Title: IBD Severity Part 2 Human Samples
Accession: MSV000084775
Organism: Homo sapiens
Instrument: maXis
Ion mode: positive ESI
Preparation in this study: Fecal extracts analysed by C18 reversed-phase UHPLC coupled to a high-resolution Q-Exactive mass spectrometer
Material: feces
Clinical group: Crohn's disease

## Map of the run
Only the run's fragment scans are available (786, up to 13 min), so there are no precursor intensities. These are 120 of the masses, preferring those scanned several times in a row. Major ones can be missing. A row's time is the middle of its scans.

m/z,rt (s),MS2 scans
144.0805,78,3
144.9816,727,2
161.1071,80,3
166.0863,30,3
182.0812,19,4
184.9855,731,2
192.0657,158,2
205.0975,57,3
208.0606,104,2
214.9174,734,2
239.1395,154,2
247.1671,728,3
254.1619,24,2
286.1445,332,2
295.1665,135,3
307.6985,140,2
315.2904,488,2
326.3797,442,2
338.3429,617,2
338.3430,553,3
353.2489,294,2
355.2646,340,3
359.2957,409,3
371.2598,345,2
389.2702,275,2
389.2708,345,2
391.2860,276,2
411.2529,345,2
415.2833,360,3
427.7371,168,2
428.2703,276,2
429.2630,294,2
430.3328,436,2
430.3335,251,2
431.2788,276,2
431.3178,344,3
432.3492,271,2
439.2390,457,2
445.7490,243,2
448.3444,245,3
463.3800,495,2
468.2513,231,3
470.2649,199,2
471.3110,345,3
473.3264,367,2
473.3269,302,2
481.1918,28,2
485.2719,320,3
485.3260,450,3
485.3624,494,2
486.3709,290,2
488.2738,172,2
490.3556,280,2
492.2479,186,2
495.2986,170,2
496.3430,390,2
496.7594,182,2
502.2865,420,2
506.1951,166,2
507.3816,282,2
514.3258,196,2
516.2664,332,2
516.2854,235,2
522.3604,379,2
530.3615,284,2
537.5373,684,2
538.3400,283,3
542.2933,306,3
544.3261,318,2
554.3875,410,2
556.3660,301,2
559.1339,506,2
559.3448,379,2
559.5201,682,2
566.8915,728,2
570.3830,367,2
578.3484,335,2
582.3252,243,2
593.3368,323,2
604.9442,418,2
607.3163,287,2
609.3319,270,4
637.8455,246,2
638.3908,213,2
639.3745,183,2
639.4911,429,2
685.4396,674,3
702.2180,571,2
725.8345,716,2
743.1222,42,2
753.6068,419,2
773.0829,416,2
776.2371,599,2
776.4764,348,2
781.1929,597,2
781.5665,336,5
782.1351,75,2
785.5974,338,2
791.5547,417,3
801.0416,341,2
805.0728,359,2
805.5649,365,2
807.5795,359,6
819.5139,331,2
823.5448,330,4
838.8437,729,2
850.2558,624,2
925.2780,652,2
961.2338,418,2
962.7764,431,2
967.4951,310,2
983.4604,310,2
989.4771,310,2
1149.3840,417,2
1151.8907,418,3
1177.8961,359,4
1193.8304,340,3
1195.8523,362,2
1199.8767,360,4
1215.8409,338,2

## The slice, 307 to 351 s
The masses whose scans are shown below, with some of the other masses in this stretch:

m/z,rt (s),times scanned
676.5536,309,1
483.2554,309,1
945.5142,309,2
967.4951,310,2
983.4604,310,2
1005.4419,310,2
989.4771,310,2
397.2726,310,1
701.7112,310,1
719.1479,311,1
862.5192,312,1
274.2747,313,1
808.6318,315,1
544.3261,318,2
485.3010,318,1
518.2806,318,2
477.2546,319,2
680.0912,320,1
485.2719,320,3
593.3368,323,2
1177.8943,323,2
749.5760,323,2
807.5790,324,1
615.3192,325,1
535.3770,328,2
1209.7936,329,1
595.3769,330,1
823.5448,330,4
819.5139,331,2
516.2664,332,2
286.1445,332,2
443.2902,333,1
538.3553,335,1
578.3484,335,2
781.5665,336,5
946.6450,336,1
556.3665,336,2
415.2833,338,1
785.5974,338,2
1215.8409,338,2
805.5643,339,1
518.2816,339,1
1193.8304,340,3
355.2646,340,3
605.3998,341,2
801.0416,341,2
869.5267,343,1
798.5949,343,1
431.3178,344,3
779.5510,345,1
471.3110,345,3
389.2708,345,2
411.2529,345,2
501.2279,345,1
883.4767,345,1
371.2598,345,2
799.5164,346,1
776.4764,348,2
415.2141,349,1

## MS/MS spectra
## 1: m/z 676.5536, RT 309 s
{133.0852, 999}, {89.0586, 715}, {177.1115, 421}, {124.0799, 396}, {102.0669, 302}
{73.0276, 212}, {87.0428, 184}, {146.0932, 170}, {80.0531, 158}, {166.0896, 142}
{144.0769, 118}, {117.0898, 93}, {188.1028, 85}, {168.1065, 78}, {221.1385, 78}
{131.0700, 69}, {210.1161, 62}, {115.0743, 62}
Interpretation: Low-mass fragments fit 133.0852 C6H13O3+, 131.0700 C6H11O3+, 89.0586 C4H9O2+, 87.0428 C4H7O2+, 73.0276 C3H5O2+. Commonly read as 133.0852 (polyethylene glycol unit), 89.0586 (polyethylene glycol unit), though other structures fit.

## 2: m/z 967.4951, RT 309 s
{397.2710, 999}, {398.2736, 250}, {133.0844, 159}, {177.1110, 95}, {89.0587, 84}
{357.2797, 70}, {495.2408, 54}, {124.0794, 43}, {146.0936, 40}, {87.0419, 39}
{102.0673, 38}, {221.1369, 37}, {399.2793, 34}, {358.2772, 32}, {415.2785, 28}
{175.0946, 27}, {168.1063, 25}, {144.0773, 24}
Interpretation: Composition C48H80NaO14S2+; not identified further. A better scan would help confirm this.
Structure candidates for C24H40O7S [2M+Na]+, most likely first:
- CC(CCC(=O)O)C1CCC2C3CCC4CC(OS(=O)(=O)O)CCC4(C)C3CC(O)C12C, p=0.14
- Ursodeoxycholic acid 3-sulfate, CC(CCC(=O)O)C1CCC2C3C(O)CC4CC(OS(=O)(=O)O)CCC4(C)C3CCC12C, p=0.03
- something else, p=0.83
Fragment ions:
- 357.2797 = C21H41O2S+

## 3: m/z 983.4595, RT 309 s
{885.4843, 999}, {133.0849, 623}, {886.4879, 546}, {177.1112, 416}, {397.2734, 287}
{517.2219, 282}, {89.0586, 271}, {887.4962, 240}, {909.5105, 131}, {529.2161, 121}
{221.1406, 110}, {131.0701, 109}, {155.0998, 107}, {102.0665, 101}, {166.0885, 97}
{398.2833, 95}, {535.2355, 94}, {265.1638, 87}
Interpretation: Low-mass fragments fit 89.0586 C4H9O2+. Commonly read as 89.0586 (polyethylene glycol unit), though other structures fit.

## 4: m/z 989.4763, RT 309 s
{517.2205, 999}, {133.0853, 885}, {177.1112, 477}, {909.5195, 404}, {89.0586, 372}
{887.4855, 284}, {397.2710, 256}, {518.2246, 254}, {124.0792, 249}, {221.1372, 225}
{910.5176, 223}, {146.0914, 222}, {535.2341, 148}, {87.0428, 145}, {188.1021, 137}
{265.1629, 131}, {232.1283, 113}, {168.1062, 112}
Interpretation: Low-mass fragments fit 133.0853 C6H13O3+, 89.0586 C4H9O2+, 87.0428 C4H7O2+. Commonly read as 133.0853 (polyethylene glycol unit), 89.0586 (polyethylene glycol unit), though other structures fit.

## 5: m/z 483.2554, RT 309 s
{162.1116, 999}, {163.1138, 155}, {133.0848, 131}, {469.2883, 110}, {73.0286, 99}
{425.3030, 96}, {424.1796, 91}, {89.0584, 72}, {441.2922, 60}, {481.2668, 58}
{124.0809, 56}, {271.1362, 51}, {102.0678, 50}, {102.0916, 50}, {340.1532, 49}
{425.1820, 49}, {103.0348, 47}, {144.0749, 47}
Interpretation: Low-mass fragments fit 162.1116 C7H16NO3+, 102.0916 C5H12NO+, 89.0584 C4H9O2+, 73.0286 C3H5O2+.

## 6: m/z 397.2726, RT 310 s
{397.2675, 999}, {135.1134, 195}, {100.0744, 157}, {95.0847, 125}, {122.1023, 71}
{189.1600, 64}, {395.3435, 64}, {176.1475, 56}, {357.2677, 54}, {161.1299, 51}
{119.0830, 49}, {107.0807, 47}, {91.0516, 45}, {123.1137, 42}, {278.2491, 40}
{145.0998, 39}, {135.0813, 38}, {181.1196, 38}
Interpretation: Best ion formula, uncertain: C24H38NaO3+.

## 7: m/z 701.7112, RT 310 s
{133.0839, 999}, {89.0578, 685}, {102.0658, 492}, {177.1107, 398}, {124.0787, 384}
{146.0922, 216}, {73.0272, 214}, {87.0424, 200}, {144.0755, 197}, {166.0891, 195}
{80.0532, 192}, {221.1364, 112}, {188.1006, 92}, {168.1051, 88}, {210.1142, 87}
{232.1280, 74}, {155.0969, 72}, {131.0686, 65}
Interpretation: Low-mass fragments fit 89.0578 C4H9O2+, 87.0424 C4H7O2+, 73.0272 C3H5O2+. Commonly read as 89.0578 (polyethylene glycol unit), though other structures fit.

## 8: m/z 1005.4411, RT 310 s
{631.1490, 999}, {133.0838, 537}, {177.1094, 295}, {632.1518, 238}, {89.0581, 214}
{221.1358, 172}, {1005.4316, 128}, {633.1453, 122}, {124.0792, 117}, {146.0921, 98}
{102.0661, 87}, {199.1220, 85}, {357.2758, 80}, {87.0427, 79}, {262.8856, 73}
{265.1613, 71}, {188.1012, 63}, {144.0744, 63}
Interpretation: Low-mass fragments fit 144.0744 C5H10N3O2+, 89.0581 C4H9O2+, 87.0427 C4H7O2+. Commonly read as 89.0581 (polyethylene glycol unit), though other structures fit.

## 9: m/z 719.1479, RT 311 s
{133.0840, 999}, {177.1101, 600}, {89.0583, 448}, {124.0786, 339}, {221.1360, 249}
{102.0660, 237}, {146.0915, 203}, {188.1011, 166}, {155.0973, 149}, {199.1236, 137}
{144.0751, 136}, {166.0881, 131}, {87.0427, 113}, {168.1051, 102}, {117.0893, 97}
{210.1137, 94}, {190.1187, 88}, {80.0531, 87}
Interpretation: Low-mass fragments fit 144.0751 C5H10N3O2+, 89.0583 C4H9O2+, 87.0427 C4H7O2+. Commonly read as 89.0583 (polyethylene glycol unit), though other structures fit.

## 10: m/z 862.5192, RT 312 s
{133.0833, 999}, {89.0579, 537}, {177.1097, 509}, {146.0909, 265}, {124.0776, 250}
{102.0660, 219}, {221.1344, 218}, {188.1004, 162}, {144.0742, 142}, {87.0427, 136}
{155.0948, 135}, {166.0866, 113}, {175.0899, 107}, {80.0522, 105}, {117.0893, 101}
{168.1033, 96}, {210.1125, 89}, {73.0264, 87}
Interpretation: Low-mass fragments fit 89.0579 C4H9O2+, 87.0427 C4H7O2+. Commonly read as 89.0579 (polyethylene glycol unit), though other structures fit.

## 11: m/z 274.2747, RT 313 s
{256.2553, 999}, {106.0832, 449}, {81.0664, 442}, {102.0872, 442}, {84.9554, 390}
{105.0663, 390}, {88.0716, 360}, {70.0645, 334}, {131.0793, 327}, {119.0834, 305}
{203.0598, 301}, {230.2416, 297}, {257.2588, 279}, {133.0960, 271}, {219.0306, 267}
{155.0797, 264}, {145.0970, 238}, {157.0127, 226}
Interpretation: Low-mass fragments fit 70.0645 C4H8N+. Commonly read as 70.0645 (proline immonium), though other structures fit.

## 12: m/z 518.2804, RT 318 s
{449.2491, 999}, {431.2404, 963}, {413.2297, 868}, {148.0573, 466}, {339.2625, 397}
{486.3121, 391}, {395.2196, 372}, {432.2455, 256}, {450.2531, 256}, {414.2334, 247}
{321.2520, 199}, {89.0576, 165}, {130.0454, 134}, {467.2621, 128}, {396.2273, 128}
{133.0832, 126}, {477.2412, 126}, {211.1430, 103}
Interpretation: Best ion formula, uncertain: C28H40NO8+. The call may need more than this one scan.
Structure candidates for C28H41NO9 [M+H-H2O]+, most likely first:
- Thailanstatin A, CC(=O)OC(C)C=CC(=O)NC1CC(C)C(CC=C(C)C=CC2OC(CC(=O)O)CC3(CO3)C2O)OC1C, p=0.20
- CC(=O)OC(C)C=CC(=O)NC1CC(C)C(CC=C(C)C=CC2CC3(CO3)CC(O)(CC(=O)O)O2)OC1C, p=0.03
- something else, p=0.77
Fragment ions:
- 395.2196 = C25H31O4+ loss of C3H9NO4
- 396.2273 = C25H32O4+•
- 413.2297 = C25H33O5+ loss of C3H7NO3
- 431.2404 = C25H35O6+ loss of C3H5NO2
- 449.2491 = C25H37O7+ loss of C3H3NO
- 477.2412 = C26H37O8+ loss of C2H3N

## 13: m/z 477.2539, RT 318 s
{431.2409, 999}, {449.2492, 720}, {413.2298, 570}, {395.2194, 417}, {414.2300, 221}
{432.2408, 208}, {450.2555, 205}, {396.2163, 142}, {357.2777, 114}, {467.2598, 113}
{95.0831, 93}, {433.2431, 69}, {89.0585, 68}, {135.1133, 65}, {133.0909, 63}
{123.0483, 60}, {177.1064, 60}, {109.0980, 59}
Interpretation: Precursor loses CH2O2 to 431.2409. Low-mass fragments fit 89.0585 C4H9O2+.

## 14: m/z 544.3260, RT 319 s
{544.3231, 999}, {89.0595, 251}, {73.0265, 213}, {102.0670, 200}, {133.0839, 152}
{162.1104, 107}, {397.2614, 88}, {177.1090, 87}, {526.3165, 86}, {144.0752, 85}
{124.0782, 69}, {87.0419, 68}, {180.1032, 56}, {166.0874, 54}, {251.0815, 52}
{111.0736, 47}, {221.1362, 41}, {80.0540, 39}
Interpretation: Best ion formula, uncertain: C31H46NO7+. A better scan would help confirm this.

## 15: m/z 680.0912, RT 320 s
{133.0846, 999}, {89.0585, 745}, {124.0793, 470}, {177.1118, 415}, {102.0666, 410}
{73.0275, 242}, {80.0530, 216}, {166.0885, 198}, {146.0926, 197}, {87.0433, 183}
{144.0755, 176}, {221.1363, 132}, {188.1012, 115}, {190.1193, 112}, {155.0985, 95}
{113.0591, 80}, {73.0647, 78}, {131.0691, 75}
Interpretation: Low-mass fragments fit 89.0585 C4H9O2+, 87.0433 C4H7O2+, 73.0647 C4H9O+, 73.0275 C3H5O2+. Commonly read as 89.0585 (polyethylene glycol unit), though other structures fit.

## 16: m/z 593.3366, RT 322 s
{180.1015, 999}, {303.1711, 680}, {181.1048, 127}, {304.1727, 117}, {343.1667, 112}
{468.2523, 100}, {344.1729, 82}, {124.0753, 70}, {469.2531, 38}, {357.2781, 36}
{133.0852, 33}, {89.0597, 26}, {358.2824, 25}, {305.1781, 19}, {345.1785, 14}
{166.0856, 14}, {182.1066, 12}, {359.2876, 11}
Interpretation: [M+H]+ of C33H44N4O6; best candidate, uncertain: Urobilinogen, CCC1=C(C)C(Cc2[nH]c(Cc3[nH]c(CC4NC(=O)C(C)=C4CC)c(C)c3CCC(=O)O)c(CCC(=O)O)c2C)NC1=O.
Structure candidates for C33H44N4O6 [M+H]+, most likely first:
- Urobilinogen, CCC1=C(C)C(Cc2[nH]c(Cc3[nH]c(CC4NC(=O)C(C)=C4CC)c(C)c3CCC(=O)O)c(CCC(=O)O)c2C)NC1=O, p=0.65
- CCC1=C(C)C(Cc2[nH]c(Cc3[nH]c(CC4NC(=O)C(CC)=C4C)c(C)c3CCC(=O)O)c(CCC(=O)O)c2C)NC1=O, p=0.06
- something else, p=0.29
Fragment ions:
- 124.0753 = C7H10NO+
- 180.1015 = C10H14NO2+
- 303.1711 = C22H23O+
- 343.1667 = C24H23O2+
- 344.1729 = C22H22N3O+
- 468.2523 = C31H34NO3+

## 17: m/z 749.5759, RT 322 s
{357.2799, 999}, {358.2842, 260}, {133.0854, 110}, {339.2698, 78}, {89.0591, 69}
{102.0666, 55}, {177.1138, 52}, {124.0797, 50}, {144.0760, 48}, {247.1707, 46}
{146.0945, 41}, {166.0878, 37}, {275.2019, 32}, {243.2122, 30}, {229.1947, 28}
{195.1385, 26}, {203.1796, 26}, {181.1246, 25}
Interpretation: Best ion formula, uncertain: C48H77O6+. A better scan would help confirm this.

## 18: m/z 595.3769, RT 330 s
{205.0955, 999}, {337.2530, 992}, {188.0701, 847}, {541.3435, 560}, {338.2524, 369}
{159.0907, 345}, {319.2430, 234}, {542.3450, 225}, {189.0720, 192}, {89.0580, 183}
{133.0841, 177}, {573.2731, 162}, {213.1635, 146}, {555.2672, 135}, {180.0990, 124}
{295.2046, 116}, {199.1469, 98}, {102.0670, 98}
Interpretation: [M+H]+ of C35H50N2O6; best candidate, uncertain: Trp-CA, CC(CCC(=O)NC(Cc1c[nH]c2ccccc12)C(=O)O)C1CCC2C3C(O)CC4CC(O)CCC4(C)C3CC(O)C12C.
Structure candidates for C35H50N2O6 [M+H]+, most likely first:
- Trp-CA, CC(CCC(=O)NC(Cc1c[nH]c2ccccc12)C(=O)O)C1CCC2C3C(O)CC4CC(O)CCC4(C)C3CC(O)C12C, p=0.67
- something else, p=0.33
Fragment ions:
- 159.0907 = C10H11N2+
- 188.0701 = C11H10NO2+
- 199.1469 = C15H19+
- 205.0955 = C11H13N2O2+
- 295.2046 = C21H27O+
- 319.2430 = C17H35O5+
- 338.2524 = C16H36NO6+

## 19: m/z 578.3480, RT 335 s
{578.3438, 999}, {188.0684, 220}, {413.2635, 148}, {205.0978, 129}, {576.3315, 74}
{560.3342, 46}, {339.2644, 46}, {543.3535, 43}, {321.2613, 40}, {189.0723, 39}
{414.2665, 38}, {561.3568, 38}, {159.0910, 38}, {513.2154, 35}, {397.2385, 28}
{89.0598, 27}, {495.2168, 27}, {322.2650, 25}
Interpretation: [M+Na]+ of C33H49NO6; a weak lead is Phe-CA, CC(CCC(=O)NC(Cc1ccccc1)C(=O)O)C1CCC2C3C(O)CC4CC(O)CCC4(C)C3CC(O)C12C or something close to it.
Fragment ions:
- 188.0684 = C11H10NO2+
- 321.2613 = C17H37O5+
- 322.2650 = C24H34+•
- 578.3438 = precursor

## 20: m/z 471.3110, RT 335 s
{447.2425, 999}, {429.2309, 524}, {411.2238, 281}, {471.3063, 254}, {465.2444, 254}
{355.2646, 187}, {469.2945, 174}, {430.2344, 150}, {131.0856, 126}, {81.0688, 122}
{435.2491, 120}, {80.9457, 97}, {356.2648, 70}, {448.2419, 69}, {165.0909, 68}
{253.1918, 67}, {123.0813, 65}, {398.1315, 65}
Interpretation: Low-mass fragments fit 81.0688 C6H9+.

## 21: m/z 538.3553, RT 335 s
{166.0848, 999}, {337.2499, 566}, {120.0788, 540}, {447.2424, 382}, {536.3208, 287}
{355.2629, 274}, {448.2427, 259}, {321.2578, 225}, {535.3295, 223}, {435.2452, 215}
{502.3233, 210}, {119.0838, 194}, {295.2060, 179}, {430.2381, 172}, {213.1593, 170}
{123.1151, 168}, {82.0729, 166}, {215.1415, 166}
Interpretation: Composition C33H48NO5+; not identified further. Another ion of the same compound would help confirm this.

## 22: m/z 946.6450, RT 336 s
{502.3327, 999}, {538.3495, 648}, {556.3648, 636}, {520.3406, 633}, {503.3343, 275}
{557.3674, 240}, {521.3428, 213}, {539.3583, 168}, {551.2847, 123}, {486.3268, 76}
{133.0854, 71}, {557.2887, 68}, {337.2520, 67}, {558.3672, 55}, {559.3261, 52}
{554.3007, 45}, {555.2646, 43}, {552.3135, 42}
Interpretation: Likely formula C57H87NO10 ([M+H]+, ion C57H88NO10+).
Structure candidates for C57H87NO10 [M+H]+, most likely first:
- CC(CCC(=O)OC1CCC2(C)C(C1)CC(O)C1C2CC(O)C2(C)C(C(C)CCC(=O)NC(Cc3ccccc3)C(=O)O)CCC12)C1CCC2C3C(O)CC4CC(O)CCC4(C)C3CC(O)C12C (in silico), p=0.20
- something else, p=0.80
Fragment ions:
- 337.2520 = C24H33O+
- 502.3327 = C26H48NO8+
- 538.3495 = C33H48NO5+
- 551.2847 = C32H41NO7+•
- 552.3135 = C29H46NO9+
- 557.2887 = C35H41O6+

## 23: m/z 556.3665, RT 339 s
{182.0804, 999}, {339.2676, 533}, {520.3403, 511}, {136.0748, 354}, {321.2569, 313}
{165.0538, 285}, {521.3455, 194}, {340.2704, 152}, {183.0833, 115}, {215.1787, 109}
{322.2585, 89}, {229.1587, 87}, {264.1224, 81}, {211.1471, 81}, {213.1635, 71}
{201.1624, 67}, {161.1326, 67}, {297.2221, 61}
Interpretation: Elutes with scan 19, and the two masses fit one molecule, C33H49NO6, as [M+Na]+ there and [M+H]+ here. Without that clue: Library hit: Tyr-DCA; C33H49NO6; [M+H]+; CC(CCC(=O)NC(Cc1ccc(O)cc1)C(=O)O)C1CCC2C3CCC4CC(O)CCC4(C)C3CC(O)C12C.
Fragment ions:
- 136.0748 = C8H10NO+ tyrosine immonium
- 165.0538 = C9H9O3+ from *C(Cc1ccc(O)cc1)C(=O)O
- 182.0804 = C9H12NO3+ from *NC(Cc1ccc(O)cc1)C(=O)O
- 201.1624 = C15H21+
- 211.1471 = C16H19+
- 215.1787 = C16H23+
- 264.1224 = C14H18NO4+ from *C(C)CCC(=O)NC(Cc1ccc(O)cc1)C(=O)O
- 321.2569 = C24H33+
- 339.2676 = C24H35O+
- 520.3403 = C33H46NO4+ loss of 2 H2O

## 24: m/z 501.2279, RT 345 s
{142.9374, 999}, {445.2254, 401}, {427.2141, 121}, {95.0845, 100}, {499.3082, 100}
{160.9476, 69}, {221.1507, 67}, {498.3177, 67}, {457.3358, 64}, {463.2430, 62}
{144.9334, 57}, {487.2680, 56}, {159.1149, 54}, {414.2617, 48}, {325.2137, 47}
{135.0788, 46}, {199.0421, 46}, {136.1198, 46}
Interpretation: Low-mass fragments fit 159.1149 C12H15+, 95.0845 C7H11+.

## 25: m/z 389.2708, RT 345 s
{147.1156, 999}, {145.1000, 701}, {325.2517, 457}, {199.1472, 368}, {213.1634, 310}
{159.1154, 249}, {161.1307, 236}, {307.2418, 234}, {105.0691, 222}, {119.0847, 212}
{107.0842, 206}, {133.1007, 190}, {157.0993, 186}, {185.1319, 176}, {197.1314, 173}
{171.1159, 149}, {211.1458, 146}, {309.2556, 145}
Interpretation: Composition C24H37O4+; not identified further.
Fragment ions:
- 105.0691 = C8H9+
- 107.0842 = C8H11+
- 119.0847 = C9H11+
- 133.1007 = C10H13+
- 145.1000 = C11H13+
- 147.1156 = C11H15+
- 157.0993 = C12H13+
- 159.1154 = C12H15+
- 161.1307 = C12H17+
- 171.1159 = C13H15+
- 185.1319 = C14H17+
- 197.1314 = C15H17+ loss of C9H20O4
- 199.1472 = C15H19+ loss of C9H18O4
- 211.1458 = C16H19+ loss of C8H18O4
- 213.1634 = C16H21+ loss of C8H16O4
- 309.2556 = C23H33+ loss of CH4O4
- 325.2517 = C23H33O+ loss of CH2O2 + H2O

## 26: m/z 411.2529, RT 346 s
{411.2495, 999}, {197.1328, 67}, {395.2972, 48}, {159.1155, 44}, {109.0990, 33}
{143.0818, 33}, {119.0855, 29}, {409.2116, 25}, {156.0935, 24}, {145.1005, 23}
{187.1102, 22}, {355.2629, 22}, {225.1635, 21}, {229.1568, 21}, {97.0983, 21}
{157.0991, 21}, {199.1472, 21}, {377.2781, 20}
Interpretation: Composition C24H36NaO4+; not identified further. A better scan would help confirm this.

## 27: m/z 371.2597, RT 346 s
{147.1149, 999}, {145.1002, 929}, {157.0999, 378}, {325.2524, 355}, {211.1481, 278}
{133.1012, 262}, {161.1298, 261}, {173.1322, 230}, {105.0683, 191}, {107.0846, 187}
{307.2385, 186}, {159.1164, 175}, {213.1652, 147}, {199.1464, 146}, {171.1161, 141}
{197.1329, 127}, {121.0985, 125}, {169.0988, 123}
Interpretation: Composition C24H35O3+; not identified further. Likely class: Steroids and steroid derivatives.
Fragment ions:
- 105.0683 = C8H9+
- 107.0846 = C8H11+
- 145.1002 = C11H13+
- 147.1149 = C11H15+
- 157.0999 = C12H13+
- 159.1164 = C12H15+
- 169.0988 = C13H13+
- 171.1161 = C13H15+
- 173.1322 = C13H17+ loss of C11H18O3
- 199.1464 = C15H19+ loss of C9H16O3
- 307.2385 = C23H31+ loss of CH2O2 + H2O

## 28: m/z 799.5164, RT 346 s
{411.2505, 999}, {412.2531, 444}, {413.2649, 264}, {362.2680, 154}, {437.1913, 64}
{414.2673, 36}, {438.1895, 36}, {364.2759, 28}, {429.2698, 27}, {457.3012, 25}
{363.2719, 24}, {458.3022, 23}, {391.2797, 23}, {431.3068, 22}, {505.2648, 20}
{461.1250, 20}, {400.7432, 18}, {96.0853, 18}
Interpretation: Composition C48H72NaO8+; not identified further.
Fragment ions:
- 411.2505 = C26H35O4+

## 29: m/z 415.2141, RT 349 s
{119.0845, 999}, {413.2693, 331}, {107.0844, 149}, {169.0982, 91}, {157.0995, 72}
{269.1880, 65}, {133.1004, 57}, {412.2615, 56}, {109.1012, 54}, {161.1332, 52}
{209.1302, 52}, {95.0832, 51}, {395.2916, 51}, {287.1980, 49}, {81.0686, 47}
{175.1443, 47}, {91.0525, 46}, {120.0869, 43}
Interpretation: Best ion formula, uncertain: C24H31O6+.
Fragment ions:
- 81.0686 = C6H9+
- 91.0525 = C7H7+
- 107.0844 = C8H11+
- 109.1012 = C8H13+
- 119.0845 = C9H11+
- 133.1004 = C10H13+
- 157.0995 = C12H13+
- 209.1302 = C16H17+
- 269.1880 = C19H25O+ loss of C5H6O5
- 287.1980 = C19H27O2+ loss of C5H4O4

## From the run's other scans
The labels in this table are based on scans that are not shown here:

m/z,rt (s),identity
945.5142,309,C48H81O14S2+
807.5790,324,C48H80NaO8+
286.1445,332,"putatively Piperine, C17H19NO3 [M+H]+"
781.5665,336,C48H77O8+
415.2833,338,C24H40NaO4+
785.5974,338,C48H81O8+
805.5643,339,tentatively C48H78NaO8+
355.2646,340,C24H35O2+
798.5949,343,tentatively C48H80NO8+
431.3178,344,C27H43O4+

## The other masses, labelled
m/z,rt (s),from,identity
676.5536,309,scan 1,unknown
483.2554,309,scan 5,unknown
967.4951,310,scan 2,probably C48H80NaO14S2+
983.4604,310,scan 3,unknown
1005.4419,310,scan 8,unknown
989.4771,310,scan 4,unknown
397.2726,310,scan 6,tentatively C24H38NaO3+
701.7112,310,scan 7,unknown
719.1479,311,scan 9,unknown
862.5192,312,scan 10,unknown
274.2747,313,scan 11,unknown
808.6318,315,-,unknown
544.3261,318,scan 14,tentatively C31H46NO7+
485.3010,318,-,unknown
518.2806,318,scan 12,tentatively C28H40NO8+
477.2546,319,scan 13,unknown
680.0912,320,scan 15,unknown
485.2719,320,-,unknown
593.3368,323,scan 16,"tentatively Urobilinogen, C33H44N4O6 [M+H]+"
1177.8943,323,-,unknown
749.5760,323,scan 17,tentatively C48H77O6+
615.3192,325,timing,probably [M+Na]+ of the molecule that gives 593.3368 (tentatively Urobilinogen)
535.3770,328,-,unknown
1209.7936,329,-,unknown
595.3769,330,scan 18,"tentatively Trp-CA, C35H50N2O6 [M+H]+"
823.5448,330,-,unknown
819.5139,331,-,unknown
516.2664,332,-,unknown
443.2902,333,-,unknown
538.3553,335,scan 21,probably C33H48NO5+
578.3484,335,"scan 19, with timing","tentatively Phe-CA or an isomer, C33H49NO6 [M+Na]+, though it may just be [M+Na]+ of the molecule that gives 556.3665 (putatively Tyr-DCA)"
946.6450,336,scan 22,probably C57H87NO10 [M+H]+
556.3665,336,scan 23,"putatively Tyr-DCA, C33H49NO6 [M+H]+"
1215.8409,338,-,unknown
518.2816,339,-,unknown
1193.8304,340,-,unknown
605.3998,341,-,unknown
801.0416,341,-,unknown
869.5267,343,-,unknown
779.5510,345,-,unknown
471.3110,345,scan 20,unknown
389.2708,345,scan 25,C24H37O4+
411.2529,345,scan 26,probably C24H36NaO4+
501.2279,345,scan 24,unknown
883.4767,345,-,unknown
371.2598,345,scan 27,C24H35O3+
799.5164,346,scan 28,C48H72NaO8+
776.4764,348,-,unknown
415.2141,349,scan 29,tentatively C24H31O6+

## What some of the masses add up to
- At 323 s, 2 masses probably come from one molecule, tentatively Urobilinogen (C33H44N4O6): 593.3368 [M+H]+ and 615.3192 [M+Na]+.